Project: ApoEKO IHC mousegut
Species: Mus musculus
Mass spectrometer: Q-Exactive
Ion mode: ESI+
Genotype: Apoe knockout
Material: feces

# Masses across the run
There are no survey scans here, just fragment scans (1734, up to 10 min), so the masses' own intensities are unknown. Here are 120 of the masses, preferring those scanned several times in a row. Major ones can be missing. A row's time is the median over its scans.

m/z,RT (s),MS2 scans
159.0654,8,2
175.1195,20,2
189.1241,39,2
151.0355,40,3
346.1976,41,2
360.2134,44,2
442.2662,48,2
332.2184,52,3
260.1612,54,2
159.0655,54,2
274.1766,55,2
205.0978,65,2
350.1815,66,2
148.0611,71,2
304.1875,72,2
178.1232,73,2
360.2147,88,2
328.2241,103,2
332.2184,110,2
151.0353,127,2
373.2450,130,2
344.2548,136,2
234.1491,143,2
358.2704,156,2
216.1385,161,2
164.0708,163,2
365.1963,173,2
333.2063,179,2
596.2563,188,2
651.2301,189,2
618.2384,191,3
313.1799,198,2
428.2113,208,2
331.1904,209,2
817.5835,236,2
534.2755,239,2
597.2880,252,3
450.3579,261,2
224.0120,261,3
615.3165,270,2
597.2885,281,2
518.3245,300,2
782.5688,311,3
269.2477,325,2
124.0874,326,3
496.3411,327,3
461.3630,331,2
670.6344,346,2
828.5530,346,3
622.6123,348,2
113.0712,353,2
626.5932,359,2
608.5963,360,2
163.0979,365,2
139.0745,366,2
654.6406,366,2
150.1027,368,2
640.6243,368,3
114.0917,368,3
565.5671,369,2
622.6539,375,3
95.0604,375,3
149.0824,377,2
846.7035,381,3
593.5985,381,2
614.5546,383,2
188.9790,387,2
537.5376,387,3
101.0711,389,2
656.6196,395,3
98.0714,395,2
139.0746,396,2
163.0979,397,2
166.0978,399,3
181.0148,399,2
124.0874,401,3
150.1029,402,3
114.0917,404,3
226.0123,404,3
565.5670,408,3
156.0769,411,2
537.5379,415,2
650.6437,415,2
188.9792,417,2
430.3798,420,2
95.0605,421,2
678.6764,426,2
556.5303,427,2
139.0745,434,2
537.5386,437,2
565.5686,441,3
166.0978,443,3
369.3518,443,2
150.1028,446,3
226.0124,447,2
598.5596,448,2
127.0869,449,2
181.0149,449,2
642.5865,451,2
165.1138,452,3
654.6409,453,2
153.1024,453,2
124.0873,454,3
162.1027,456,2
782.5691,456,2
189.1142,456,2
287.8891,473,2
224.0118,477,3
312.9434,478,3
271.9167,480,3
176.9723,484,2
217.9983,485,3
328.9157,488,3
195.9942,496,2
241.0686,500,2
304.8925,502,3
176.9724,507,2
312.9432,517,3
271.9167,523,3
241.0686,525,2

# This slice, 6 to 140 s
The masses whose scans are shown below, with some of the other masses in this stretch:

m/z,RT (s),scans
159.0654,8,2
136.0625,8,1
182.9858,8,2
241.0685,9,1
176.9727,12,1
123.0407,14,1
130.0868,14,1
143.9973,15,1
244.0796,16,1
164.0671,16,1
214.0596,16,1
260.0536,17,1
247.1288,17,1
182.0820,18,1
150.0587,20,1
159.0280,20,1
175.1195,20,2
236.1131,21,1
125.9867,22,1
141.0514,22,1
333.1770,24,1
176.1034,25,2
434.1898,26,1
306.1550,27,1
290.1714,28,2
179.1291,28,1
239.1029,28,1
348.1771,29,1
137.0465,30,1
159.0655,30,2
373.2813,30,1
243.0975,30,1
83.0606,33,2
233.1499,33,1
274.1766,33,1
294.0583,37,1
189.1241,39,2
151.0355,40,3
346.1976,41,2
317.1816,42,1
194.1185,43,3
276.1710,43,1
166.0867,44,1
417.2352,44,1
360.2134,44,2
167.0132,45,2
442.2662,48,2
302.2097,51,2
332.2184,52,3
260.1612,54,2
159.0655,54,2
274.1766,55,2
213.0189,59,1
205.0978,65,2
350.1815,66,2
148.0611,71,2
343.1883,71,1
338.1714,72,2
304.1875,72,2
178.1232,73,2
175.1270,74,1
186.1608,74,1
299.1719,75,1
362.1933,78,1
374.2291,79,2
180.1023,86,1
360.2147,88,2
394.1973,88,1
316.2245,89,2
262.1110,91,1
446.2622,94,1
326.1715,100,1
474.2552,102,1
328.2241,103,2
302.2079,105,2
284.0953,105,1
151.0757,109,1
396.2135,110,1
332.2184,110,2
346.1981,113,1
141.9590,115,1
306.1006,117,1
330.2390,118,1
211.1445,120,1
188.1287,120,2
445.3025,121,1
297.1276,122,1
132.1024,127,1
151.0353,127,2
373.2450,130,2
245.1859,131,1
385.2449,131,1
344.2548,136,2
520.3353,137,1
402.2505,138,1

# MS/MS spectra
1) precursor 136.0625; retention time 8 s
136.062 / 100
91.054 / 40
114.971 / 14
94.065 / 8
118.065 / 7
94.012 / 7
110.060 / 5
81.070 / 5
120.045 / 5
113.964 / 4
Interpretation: Ion formula probably C5H6N5+.

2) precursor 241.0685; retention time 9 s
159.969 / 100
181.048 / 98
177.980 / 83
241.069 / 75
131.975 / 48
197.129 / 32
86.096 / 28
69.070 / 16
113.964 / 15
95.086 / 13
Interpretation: Mass differences fit C2H4O2 to 181.048. Low-mass fragments fit 69.070 C5H9+.

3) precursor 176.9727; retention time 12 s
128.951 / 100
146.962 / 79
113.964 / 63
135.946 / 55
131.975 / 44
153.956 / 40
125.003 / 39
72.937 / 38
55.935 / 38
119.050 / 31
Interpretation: Reads as inorganic or metal-containing ion. (p = 0.80)

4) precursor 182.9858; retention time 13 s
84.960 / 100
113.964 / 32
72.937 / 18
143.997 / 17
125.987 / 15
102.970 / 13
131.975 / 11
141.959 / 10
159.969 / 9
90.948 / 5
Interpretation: Reads as inorganic or metal-containing ion. (p = 0.80)

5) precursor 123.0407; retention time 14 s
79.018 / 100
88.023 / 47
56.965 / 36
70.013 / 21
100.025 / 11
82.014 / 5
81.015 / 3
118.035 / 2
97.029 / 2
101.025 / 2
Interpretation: Likely magnesium adduct ion: MgC4H7N2O+. A better scan would help confirm this. (p = 0.73)

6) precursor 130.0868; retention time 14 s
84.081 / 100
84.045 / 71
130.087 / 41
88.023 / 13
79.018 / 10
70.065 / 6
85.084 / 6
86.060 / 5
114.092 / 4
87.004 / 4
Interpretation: [M+H]+ of C6H11NO2; best candidate, uncertain: Pipecolic acid, O=C(O)C1CCCCN1. (p = 0.67). Likely class: Carboxylic acids and derivatives.
Chance of each structure for C6H11NO2 [M+H]+:
- Pipecolic acid, O=C(O)C1CCCCN1 0.67
- not listed 0.33

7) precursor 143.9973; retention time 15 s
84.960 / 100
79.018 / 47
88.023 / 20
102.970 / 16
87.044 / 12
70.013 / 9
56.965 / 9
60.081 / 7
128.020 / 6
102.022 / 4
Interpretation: Low-mass fragments fit 79.018 C5H3O+.

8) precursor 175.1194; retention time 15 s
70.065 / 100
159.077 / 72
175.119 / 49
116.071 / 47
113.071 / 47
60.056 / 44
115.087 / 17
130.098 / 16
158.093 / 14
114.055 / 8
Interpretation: Likely Arginine, NC(N)=NCCCC(N)C(=O)O (C6H14N4O2, [M+H]+). (p = 0.88). Likely class: Carboxylic acids and derivatives.
Chance of each structure for C6H14N4O2 [M+H]+:
- Arginine, NC(N)=NCCCC(N)C(=O)O 0.88
- not listed 0.12

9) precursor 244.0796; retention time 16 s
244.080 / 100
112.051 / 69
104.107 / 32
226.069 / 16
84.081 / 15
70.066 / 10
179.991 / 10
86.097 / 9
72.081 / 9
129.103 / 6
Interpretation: C8H15NNaO6+; most likely C8H15NO6 as [M+Na]+. No structure assigned. (p = 0.98). Likely class: Organooxygen compounds.
Chance of each structure for C8H15NO6 [M+Na]+:
- N-Acetyl-D-Mannosamine, CC(=O)NC(C=O)C(O)C(O)C(O)CO 0.26
- N-acetylglucosamine, CC(=O)NC1C(O)OC(CO)C(O)C1O 0.22
- not listed 0.52

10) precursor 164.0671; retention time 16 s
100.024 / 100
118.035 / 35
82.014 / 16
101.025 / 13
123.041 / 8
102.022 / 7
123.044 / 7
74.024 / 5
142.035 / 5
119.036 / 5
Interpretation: Likely magnesium adduct ion: MgC6H10N3O+. (p = 0.87)

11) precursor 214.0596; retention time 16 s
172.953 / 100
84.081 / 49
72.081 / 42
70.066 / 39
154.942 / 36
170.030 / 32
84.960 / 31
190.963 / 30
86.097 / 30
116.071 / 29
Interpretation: Ion formula probably C6H13KN3O3+. This spectrum alone may not be enough to confirm it. Some main peaks are unassigned, so the spectrum may be mixed.

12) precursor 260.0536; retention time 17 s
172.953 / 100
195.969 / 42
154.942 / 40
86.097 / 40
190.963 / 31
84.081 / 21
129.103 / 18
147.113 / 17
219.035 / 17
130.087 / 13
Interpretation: Elutes with scan 9, and together they fit one molecule, C8H15NO6, as [M+Na]+ there and [M+K]+ here. So this ion is probably C8H15KNO6+.

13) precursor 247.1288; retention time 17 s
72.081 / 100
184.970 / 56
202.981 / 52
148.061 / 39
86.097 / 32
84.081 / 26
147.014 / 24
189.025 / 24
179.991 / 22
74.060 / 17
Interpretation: Tentatively Val-Glu, CC(C)C(N)C(=O)NC(CCC(=O)O)C(=O)O or a related isomer (C10H18N2O5, [M+H]+). (p = 0.59). Likely class: Carboxylic acids and derivatives.
Chance of each structure for C10H18N2O5 [M+H]+:
- Val-Glu, CC(C)C(N)C(=O)NC(CCC(=O)O)C(=O)O 0.11
- gamma-glutamylvaline, CC(C)C(NC(=O)CCC(N)C(=O)O)C(=O)O 0.04
- not listed 0.85

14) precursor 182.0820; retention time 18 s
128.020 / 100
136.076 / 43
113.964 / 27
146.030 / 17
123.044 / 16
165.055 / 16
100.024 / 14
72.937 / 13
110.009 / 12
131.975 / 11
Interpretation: Likely Tyrosine, NC(Cc1ccc(O)cc1)C(=O)O (C9H11NO3, [M+H]+). Some main peaks are unassigned, so the spectrum may be mixed.

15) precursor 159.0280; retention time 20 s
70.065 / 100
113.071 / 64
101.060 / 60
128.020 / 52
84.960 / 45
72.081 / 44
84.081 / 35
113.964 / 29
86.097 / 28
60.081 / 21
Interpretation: Ion formula probably C5H4N4NaO+. This ion alone may not settle the call. Some main peaks are unassigned, so the spectrum may be mixed.

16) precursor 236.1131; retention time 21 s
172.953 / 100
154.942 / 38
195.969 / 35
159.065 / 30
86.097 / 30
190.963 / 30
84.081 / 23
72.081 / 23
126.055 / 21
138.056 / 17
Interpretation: Ion formula probably C9H18NO6+. A better scan would help confirm this. Some main peaks are unassigned, so the spectrum may be mixed.

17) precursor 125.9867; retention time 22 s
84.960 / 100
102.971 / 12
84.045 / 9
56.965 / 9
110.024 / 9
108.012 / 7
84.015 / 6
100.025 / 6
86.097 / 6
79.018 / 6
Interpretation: Low-mass fragments fit 79.018 C5H3O+.

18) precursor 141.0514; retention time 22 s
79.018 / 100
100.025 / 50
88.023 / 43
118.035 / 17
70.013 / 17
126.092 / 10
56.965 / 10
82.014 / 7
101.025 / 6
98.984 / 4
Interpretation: No confident match or formula.

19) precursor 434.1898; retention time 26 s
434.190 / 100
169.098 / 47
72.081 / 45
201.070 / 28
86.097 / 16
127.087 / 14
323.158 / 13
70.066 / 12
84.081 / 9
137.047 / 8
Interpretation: C17H32N5O4S2+; most likely C17H31N5O4S2 as [M+H]+. No structure assigned. A better scan would help confirm this. (p = 0.81)

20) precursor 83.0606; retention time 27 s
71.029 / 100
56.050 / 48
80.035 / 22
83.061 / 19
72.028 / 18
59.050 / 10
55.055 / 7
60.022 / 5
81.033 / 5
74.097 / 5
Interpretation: Ion formula C4H7N2+; adduct and structure open. A better scan would help confirm this. Some main peaks are unassigned, so the spectrum may be mixed.

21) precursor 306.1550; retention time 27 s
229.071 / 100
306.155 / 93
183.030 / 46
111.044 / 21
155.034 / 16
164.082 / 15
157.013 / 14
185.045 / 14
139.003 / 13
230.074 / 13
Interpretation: Ion formula probably C13H24NO7+. (p = 0.71)

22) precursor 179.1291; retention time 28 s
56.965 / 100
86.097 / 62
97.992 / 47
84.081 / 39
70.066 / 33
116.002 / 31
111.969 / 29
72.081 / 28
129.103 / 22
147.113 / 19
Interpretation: Low-mass fragments fit 84.081 C5H10N+, 72.081 C4H10N+, 70.066 C4H8N+.

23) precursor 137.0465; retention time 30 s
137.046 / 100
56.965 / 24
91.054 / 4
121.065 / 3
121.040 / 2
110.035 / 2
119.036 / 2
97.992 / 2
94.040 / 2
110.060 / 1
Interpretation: Ion formula probably C5H5N4O+. A better scan would help confirm this.

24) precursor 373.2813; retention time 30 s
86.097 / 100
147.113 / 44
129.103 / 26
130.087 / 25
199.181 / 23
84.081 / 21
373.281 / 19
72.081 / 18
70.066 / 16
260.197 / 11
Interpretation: Tentatively leucylisoleucyllysine, CCC(C)C(NC(=O)C(N)CC(C)C)C(=O)NC(CCCCN)C(=O)O or a related isomer (C18H36N4O4, [M+H]+). (p = 0.52) Likely class: Polypeptides.

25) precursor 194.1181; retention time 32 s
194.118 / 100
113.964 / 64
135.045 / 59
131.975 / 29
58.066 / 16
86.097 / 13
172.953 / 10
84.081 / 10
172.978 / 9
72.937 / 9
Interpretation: C11H16NO2+; most likely C11H15NO2 as [M+H]+. No structure assigned.

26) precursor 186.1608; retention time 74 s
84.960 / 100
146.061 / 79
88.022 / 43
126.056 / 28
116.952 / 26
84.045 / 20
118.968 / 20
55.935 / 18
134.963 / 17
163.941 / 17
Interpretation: Low-mass fragments fit 84.045 C4H6NO+.

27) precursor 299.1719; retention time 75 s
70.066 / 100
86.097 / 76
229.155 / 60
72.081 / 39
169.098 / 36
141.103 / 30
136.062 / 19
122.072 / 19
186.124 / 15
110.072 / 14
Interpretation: Ranked ion formulas (unconfirmed): C13H23N4O4+, score 0.55. Top candidate: [M+H]+ of C13H22N4O4. Low-mass fragments fit 169.098 C8H13N2O2+, 141.103 C7H13N2O+, 86.097 C5H12N+, 72.081 C4H10N+, 70.066 C4H8N+.

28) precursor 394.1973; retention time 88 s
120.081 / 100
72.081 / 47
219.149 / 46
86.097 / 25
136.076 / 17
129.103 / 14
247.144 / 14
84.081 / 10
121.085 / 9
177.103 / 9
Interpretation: Tentatively Val-Phe-Glu, CC(C)C(N)C(=O)NC(Cc1ccccc1)C(=O)NC(CCC(=O)O)C(=O)O or a related isomer (C19H27N3O6, [M+H]+). (p = 0.54)

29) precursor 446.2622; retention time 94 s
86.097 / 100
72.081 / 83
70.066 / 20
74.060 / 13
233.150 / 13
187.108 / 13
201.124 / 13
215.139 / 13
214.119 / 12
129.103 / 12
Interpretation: Ranked ion formulas (unconfirmed): C19H36N5O7+, score 0.36. Low-mass fragments fit 129.103 C6H13N2O+, 86.097 C5H12N+, 74.060 C3H8NO+, 72.081 C4H10N+, 70.066 C4H8N+.

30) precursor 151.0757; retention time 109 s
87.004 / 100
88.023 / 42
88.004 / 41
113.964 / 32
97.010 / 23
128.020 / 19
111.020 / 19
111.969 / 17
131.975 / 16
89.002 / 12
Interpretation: No annotation.

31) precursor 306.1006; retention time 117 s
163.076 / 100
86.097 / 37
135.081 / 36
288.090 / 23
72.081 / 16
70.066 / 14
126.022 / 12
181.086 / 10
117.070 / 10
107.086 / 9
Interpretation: C12H20NO6S+; most likely C12H19NO6S as [M+H]+. No structure assigned. (p = 0.76)

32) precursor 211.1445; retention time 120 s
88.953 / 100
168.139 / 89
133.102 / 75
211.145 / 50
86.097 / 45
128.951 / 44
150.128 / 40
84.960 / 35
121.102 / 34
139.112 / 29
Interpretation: Ion formula probably C11H19N2O2+. (p = 0.80)

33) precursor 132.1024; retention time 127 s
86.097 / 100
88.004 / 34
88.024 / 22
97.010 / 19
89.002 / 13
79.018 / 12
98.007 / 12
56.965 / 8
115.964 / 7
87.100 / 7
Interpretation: C6H14NO2+; most likely C6H13NO2 as [M+H]+. No structure assigned. Some main peaks are unassigned, so the spectrum may be mixed.

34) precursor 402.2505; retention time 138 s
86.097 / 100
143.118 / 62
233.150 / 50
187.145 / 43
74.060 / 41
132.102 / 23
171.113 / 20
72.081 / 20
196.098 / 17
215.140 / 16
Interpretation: Low-mass fragments fit 171.113 C8H15N2O2+, 143.118 C7H15N2O+, 132.102 C6H14NO2+, 86.097 C5H12N+, 74.060 C3H8NO+.

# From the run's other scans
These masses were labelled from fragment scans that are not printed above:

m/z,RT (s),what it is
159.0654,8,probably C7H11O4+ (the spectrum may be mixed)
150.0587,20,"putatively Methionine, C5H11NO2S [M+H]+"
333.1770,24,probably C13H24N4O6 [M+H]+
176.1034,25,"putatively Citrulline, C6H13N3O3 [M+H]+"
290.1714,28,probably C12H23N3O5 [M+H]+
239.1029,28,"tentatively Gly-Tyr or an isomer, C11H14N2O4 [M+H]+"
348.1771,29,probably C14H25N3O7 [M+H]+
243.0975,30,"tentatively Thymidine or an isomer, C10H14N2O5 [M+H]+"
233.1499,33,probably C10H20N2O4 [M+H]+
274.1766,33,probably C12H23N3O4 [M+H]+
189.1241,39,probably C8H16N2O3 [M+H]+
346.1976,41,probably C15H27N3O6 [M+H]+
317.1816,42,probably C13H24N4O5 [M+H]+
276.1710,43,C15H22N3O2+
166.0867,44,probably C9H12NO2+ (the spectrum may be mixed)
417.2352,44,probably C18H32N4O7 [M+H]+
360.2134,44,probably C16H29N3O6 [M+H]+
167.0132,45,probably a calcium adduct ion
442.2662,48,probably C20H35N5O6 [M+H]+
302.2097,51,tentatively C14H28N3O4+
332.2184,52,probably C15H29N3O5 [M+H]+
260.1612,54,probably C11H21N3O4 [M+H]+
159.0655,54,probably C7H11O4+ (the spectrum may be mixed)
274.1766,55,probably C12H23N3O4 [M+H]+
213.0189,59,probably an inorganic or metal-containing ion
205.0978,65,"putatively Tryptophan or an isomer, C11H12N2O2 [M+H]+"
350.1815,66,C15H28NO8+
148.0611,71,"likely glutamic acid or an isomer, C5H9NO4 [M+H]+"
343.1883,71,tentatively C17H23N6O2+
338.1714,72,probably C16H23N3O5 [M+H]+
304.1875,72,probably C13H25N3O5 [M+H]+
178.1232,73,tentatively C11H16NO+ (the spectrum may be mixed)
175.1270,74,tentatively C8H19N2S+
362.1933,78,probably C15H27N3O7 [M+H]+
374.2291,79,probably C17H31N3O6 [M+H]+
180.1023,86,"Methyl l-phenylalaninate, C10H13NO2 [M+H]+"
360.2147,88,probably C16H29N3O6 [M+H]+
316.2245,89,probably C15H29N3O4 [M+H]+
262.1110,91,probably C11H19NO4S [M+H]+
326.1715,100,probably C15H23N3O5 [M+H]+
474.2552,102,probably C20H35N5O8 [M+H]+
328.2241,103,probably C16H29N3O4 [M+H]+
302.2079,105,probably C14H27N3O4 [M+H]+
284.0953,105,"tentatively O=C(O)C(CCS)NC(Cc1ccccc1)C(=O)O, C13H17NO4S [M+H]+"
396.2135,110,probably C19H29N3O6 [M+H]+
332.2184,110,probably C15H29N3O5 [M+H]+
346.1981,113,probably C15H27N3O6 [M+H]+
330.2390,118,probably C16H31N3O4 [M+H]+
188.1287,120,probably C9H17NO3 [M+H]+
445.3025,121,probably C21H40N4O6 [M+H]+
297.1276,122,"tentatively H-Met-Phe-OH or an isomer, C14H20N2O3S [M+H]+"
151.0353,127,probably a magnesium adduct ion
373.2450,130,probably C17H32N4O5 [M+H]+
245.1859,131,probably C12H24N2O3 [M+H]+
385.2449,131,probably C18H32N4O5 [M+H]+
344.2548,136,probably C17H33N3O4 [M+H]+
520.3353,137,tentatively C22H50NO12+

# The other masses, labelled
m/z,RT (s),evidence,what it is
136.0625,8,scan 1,tentatively C5H6N5+
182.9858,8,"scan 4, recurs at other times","probably an inorganic or metal-containing ion (perhaps background, or a peak's tail)"
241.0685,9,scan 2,unknown
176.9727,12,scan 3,probably an inorganic or metal-containing ion
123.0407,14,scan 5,probably a magnesium adduct ion
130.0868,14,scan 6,"tentatively Pipecolic acid, C6H11NO2 [M+H]+"
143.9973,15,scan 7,unknown
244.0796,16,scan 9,probably C8H15NO6 [M+Na]+
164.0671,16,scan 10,probably a magnesium adduct ion
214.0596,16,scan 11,tentatively C6H13KN3O3+ (the spectrum may be mixed)
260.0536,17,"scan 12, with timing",probably [M+K]+ of the molecule that gives 244.0796 (C8H15NO6)
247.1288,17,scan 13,"tentatively Val-Glu or an isomer, C10H18N2O5 [M+H]+"
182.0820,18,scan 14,"likely Tyrosine, C9H11NO3 [M+H]+ (the spectrum may be mixed)"
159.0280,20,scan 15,tentatively C5H4N4NaO+ (the spectrum may be mixed)
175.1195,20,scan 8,"likely Arginine, C6H14N4O2 [M+H]+"
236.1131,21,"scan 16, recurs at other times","tentatively C9H18NO6+ (the spectrum may be mixed) (perhaps background, or a peak's tail)"
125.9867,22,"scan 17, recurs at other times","unknown (perhaps background, or a peak's tail)"
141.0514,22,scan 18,unknown
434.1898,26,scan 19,probably C17H31N5O4S2 [M+H]+
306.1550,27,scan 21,tentatively C13H24NO7+
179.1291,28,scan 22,unknown
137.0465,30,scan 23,tentatively C5H5N4O+
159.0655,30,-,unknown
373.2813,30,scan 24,"tentatively leucylisoleucyllysine or an isomer, C18H36N4O4 [M+H]+"
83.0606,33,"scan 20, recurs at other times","probably C4H7N2+ (the spectrum may be mixed) (perhaps background, or a peak's tail)"
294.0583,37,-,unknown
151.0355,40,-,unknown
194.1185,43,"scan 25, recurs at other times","probably C11H15NO2 [M+H]+ (perhaps background, or a peak's tail)"
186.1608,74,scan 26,unknown
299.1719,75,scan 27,unknown
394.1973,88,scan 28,"tentatively Val-Phe-Glu or an isomer, C19H27N3O6 [M+H]+"
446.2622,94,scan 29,unknown
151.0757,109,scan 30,unknown
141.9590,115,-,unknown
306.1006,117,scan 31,probably C12H19NO6S [M+H]+
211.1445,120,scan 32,tentatively C11H19N2O2+
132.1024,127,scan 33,probably C6H13NO2 [M+H]+ (the spectrum may be mixed)
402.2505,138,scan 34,unknown

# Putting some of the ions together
- At 16 s, 2 masses probably come from one molecule, C8H15NO6: 244.0796 [M+Na]+ and 260.0536 [M+K]+.